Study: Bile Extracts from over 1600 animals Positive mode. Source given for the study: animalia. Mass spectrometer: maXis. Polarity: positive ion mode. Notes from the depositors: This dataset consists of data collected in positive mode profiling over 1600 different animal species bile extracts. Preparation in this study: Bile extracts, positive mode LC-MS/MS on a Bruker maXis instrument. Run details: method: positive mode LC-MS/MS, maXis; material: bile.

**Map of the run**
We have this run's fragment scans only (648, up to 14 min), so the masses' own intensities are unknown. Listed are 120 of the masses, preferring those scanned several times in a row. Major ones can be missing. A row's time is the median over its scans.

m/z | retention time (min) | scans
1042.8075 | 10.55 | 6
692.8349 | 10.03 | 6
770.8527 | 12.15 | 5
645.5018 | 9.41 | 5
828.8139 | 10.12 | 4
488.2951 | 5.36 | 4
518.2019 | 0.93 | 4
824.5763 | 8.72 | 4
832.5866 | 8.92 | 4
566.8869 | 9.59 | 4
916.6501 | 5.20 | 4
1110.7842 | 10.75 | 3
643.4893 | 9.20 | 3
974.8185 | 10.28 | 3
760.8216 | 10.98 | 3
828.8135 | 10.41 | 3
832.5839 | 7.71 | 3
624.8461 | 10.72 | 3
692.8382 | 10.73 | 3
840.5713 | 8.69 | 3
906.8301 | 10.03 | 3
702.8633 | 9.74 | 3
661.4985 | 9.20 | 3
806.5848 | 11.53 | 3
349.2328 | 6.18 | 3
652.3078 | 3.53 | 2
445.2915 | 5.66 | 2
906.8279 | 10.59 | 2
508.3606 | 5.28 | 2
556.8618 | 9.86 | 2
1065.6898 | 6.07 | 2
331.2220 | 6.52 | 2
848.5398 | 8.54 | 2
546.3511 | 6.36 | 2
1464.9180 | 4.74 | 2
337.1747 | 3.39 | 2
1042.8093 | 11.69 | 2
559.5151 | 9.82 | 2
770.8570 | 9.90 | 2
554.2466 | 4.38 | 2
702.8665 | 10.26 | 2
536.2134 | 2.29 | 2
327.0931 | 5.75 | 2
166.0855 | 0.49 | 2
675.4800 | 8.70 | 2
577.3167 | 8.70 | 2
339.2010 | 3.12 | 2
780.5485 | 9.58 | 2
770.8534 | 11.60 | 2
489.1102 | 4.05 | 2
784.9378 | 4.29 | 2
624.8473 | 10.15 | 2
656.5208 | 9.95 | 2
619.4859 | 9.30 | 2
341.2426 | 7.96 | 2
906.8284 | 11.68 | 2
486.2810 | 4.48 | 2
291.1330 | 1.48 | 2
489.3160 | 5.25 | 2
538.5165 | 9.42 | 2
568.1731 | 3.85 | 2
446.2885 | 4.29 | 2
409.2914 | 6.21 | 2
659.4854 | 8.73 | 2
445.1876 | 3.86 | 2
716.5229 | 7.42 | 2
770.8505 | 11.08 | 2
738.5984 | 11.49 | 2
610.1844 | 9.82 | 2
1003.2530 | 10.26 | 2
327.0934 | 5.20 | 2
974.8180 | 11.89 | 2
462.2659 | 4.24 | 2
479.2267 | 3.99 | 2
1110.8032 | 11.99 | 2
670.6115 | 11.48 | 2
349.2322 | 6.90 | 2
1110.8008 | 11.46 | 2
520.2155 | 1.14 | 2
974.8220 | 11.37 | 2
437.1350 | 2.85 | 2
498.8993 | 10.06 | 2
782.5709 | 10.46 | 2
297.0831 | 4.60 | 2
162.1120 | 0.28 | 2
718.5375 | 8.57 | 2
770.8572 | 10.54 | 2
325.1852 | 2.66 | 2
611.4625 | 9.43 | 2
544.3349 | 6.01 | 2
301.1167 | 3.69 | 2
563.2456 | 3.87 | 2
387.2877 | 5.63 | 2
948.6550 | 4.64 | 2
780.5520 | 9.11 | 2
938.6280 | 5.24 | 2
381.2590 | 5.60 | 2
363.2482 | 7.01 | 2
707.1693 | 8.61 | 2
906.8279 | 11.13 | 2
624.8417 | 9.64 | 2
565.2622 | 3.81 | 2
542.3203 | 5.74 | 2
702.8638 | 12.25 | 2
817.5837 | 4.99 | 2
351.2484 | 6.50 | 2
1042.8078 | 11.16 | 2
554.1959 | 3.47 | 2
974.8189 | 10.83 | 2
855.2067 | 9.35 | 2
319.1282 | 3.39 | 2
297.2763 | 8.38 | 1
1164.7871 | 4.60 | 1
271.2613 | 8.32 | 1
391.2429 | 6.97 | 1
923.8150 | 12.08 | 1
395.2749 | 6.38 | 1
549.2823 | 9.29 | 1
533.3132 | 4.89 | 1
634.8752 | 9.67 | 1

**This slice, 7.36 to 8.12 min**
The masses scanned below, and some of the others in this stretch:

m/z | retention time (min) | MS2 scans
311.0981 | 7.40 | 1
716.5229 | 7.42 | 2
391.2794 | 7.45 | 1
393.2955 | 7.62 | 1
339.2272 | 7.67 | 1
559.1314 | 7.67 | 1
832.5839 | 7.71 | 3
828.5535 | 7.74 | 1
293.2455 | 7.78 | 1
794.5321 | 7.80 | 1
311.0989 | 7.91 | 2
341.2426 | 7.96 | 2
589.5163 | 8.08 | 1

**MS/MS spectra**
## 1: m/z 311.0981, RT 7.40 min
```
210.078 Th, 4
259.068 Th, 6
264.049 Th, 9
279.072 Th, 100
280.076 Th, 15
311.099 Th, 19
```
[M+H]+ of C15H13F3N2O2; best candidate, uncertain: COC(=O)c1cccnc1Nc1cccc(C(F)(F)F)c1C. (p = 0.70).
Ranked candidates for C15H13F3N2O2 [M+H]+: COC(=O)c1cccnc1Nc1cccc(C(F)(F)F)c1C (70%); not listed (30%)
Peak formulas, by exact mass: 279.072 = C14H10F3N2O+; 311.099 = C15H14F3N2O2+ (precursor)

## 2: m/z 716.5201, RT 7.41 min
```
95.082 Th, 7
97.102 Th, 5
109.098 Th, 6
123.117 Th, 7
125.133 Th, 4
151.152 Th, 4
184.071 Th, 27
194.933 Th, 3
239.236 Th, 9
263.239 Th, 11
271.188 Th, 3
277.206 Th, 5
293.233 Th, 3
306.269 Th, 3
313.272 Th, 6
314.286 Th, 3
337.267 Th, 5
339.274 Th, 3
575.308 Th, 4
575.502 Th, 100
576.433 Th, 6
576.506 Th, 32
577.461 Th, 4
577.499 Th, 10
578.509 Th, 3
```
The ion is C39H75NO8P+. (p = 1.00). Class: Glycerophospholipids.
Peak formulas, by exact mass: 97.102 = C7H13+; 123.117 = C9H15+; 184.071 = C5H15NO4P+; 239.236 = C16H31O+; 263.239 = C18H31O+; 313.272 = C19H37O3+; 575.502 = C37H67O4+; 576.433 = C31H63NO6P+

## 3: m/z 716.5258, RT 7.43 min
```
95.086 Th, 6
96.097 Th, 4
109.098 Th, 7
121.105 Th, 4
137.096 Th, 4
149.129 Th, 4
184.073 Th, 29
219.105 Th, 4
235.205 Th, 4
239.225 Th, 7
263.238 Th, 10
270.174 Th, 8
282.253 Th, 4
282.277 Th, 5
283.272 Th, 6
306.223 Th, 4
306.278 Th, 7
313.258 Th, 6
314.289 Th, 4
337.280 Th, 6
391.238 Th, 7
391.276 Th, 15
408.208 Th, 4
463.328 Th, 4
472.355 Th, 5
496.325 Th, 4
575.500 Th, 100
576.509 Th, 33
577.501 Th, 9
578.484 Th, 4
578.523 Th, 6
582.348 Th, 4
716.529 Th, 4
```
The ion is C39H75NO8P+. (p = 0.93). Class: Glycerophospholipids.
Peak formulas, by exact mass: 95.086 = C7H11+; 263.238 = C18H31O+; 282.277 = C18H36NO+; 306.278 = C20H36NO+; 472.355 = C26H51NO4P+; 575.500 = C37H67O4+; 576.509 = C33H71NO4P+; 578.484 = C32H69NO5P+; 716.529 = C39H75NO8P+ (precursor)

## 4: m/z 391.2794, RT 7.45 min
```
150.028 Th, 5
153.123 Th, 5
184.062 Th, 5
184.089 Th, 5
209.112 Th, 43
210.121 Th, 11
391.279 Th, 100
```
Formula candidates: C19H39N2O6+ 0.16.

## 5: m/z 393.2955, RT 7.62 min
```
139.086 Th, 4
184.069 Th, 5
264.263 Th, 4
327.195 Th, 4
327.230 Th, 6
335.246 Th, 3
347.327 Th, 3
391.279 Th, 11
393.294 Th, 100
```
Ion formula probably C24H41O4+. A better scan would help confirm this.

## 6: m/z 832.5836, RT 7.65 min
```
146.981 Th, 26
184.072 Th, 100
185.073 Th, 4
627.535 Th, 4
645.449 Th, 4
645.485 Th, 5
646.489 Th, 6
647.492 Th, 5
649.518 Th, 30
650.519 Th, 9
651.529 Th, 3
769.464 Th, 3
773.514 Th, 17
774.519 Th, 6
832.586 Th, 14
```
Ion formula probably C46H84NNaO8P+. (p = 0.61). Class: Glycerophospholipids.
Peak formulas, by exact mass: 146.981 = C2H5NaO4P+; 773.514 = C43H75NaO8P+; 832.586 = C46H84NNaO8P+ (precursor)

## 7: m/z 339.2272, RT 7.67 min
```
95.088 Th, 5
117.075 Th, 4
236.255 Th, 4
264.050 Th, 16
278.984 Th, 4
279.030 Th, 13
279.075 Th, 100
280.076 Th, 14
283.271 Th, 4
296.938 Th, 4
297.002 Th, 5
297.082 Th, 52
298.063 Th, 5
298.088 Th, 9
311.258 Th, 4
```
Ion formula probably C21H32NaO2+. Another ion of the same compound would help confirm this. Some main peaks are unassigned, so the spectrum may be mixed.

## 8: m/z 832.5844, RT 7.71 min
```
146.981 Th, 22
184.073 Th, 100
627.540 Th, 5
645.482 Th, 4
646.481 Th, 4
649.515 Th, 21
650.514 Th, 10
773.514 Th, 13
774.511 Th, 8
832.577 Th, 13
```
Ion formula probably C46H84NNaO8P+. (p = 0.61). Class: Glycerophospholipids.
Peak formulas, by exact mass: 146.981 = C2H5NaO4P+; 773.514 = C43H75NaO8P+; 774.511 = C42H74NNaO8P+; 832.577 = C46H84NNaO8P+ (precursor)

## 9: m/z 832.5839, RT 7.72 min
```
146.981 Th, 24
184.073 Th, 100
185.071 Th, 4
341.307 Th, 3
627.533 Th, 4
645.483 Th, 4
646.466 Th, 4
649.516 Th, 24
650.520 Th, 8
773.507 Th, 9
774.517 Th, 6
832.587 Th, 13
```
Ion formula probably C46H84NNaO8P+. (p = 0.61). Class: Glycerophospholipids.
Peak formulas, by exact mass: 146.981 = C2H5NaO4P+; 773.507 = C43H75NaO8P+; 832.587 = C46H84NNaO8P+ (precursor)

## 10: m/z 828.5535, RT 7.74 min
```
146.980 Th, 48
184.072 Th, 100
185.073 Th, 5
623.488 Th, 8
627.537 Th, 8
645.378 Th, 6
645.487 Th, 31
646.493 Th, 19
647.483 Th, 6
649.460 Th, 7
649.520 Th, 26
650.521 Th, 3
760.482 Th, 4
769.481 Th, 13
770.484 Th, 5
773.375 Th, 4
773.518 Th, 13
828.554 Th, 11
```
C48H79NO8P+; most likely C48H80NO9P as [M+H-H2O]+. No structure assigned. (p = 0.76).
Peak formulas, by exact mass: 184.072 = C5H15NO4P+; 627.537 = C41H71O4+; 769.481 = C45H70O8P+; 828.554 = C48H79NO8P+ (precursor)

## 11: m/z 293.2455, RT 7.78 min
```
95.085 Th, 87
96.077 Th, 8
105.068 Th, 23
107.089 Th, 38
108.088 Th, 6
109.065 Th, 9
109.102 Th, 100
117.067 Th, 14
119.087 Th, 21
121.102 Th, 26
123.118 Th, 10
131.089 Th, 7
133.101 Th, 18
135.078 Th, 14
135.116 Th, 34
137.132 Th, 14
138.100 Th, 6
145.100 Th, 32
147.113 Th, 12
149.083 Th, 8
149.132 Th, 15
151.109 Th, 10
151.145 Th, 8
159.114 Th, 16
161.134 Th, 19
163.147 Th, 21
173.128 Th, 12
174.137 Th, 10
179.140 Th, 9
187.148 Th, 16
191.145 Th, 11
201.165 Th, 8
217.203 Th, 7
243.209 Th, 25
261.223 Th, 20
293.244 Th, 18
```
The ion is C19H33O2+. (p = 1.00).
Peak formulas, by exact mass: 95.085 = C7H11+; 105.068 = C8H9+; 109.065 = C7H9O+; 109.102 = C8H13+; 121.102 = C9H13+; 123.118 = C9H15+; 133.101 = C10H13+; 135.078 = C9H11O+; 135.116 = C10H15+; 137.132 = C10H17+; 145.100 = C11H13+; 149.132 = C11H17+; 161.134 = C12H17+; 163.147 = C12H19+; 191.145 = C13H19O+; 243.209 = C18H27+; 261.223 = C18H29O+; 293.244 = C19H33O2+ (precursor)

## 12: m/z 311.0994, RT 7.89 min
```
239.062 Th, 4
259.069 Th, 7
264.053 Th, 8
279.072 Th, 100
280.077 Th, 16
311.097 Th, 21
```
[M+H]+ of C15H13F3N2O2; best candidate, uncertain: COC(=O)c1cccnc1Nc1cccc(C(F)(F)F)c1C. (p = 0.70).
Ranked candidates for C15H13F3N2O2 [M+H]+: COC(=O)c1cccnc1Nc1cccc(C(F)(F)F)c1C (70%); not listed (30%)
Peak formulas, by exact mass: 239.062 = C11H9F2N2O2+; 279.072 = C14H10F3N2O+; 311.097 = C15H14F3N2O2+ (precursor)

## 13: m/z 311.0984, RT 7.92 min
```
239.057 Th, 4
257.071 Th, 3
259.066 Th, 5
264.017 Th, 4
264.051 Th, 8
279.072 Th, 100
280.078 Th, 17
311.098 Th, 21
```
[M+H]+ of C15H13F3N2O2; best candidate, uncertain: COC(=O)c1cccnc1Nc1cccc(C(F)(F)F)c1C. (p = 0.70).
Ranked candidates for C15H13F3N2O2 [M+H]+: COC(=O)c1cccnc1Nc1cccc(C(F)(F)F)c1C (70%); not listed (30%)
Peak formulas, by exact mass: 279.072 = C14H10F3N2O+; 311.098 = C15H14F3N2O2+ (precursor)

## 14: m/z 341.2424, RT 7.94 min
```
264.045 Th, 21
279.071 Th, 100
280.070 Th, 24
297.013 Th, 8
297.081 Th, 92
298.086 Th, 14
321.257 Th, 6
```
The ion is C21H34NaO2+. Another ion of the same compound would help confirm this. Some main peaks are unassigned, so the spectrum may be mixed.

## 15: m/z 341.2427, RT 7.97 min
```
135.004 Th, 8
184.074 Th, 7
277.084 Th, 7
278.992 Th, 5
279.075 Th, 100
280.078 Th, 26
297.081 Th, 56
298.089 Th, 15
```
The ion is C21H34NaO2+. Another ion of the same compound would help confirm this. Some main peaks are unassigned, so the spectrum may be mixed.

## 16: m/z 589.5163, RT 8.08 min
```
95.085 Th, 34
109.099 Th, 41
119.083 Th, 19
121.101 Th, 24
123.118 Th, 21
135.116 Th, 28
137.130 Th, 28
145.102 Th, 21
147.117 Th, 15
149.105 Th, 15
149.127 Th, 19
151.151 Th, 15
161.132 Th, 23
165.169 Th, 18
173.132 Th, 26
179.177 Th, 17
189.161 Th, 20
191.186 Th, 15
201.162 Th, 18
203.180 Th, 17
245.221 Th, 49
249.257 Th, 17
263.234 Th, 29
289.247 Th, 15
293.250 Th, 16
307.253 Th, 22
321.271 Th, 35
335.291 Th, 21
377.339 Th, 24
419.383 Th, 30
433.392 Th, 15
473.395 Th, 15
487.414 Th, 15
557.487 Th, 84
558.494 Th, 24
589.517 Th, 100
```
C38H69O4+; most likely C38H70O5 as [M+H-H2O]+. No structure assigned. (p = 0.76).
Ranked candidates for C38H68O4 [M+H]+: 9-[(Z)-hexadec-9-enoyl]oxydocosa-13,16-dienoic acid, CCCCCC=CCC=CCCCC(CCCCCCCC(=O)O)OC(=O)CCCCCCCC=CCCCCCC (5%); CCCCCC=CCC=CCCCCC=CCCCCCCCC(=O)OC(CCCCCCCCCCCC)C(=O)O (4%); 9-[(Z)-tetradec-9-enoyl]oxytetracosa-13,16-dienoic acid, CCCCC=CCCCCCCCC(=O)OC(CCCC=CCC=CCCCCCCC)CCCCCCCC(=O)O (4%); not listed (87%)
Peak formulas, by exact mass: 95.085 = C7H11+; 109.099 = C8H13+; 121.101 = C9H13+; 123.118 = C9H15+; 135.116 = C10H15+; 137.130 = C10H17+; 145.102 = C11H13+; 147.117 = C11H15+; 161.132 = C12H17+; 173.132 = C13H17+; 201.162 = C15H21+; 203.180 = C15H23+; 249.257 = C18H33+; 263.234 = C18H31O+; 335.291 = C22H39O2+; 377.339 = C25H45O2+; 419.383 = C28H51O2+; 473.395 = C31H53O3+; 487.414 = C32H55O3+; 557.487 = C37H65O3+; 589.517 = C38H69O4+ (precursor)

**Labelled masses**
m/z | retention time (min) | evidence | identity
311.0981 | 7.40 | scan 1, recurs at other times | tentatively COC(=O)c1cccnc1Nc1cccc(C(F)(F)F)c1C, C15H13F3N2O2 [M+H]+ (perhaps background, or a peak's tail)
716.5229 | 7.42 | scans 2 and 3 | C39H75NO8P+
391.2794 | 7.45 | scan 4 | unlabelled
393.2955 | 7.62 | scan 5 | tentatively C24H41O4+
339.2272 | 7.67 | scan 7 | tentatively C21H32NaO2+ (the spectrum may be mixed)
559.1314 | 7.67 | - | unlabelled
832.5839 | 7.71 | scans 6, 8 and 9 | tentatively C46H84NNaO8P+
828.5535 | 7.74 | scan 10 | probably C48H80NO9P [M+H-H2O]+
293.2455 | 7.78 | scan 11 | C19H33O2+
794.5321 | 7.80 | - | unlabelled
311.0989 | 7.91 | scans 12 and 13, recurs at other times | tentatively COC(=O)c1cccnc1Nc1cccc(C(F)(F)F)c1C, C15H13F3N2O2 [M+H]+ (perhaps background, or a peak's tail)
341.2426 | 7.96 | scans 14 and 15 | probably C21H34NaO2+ (the spectrum may be mixed)
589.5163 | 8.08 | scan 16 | probably C38H70O5 [M+H-H2O]+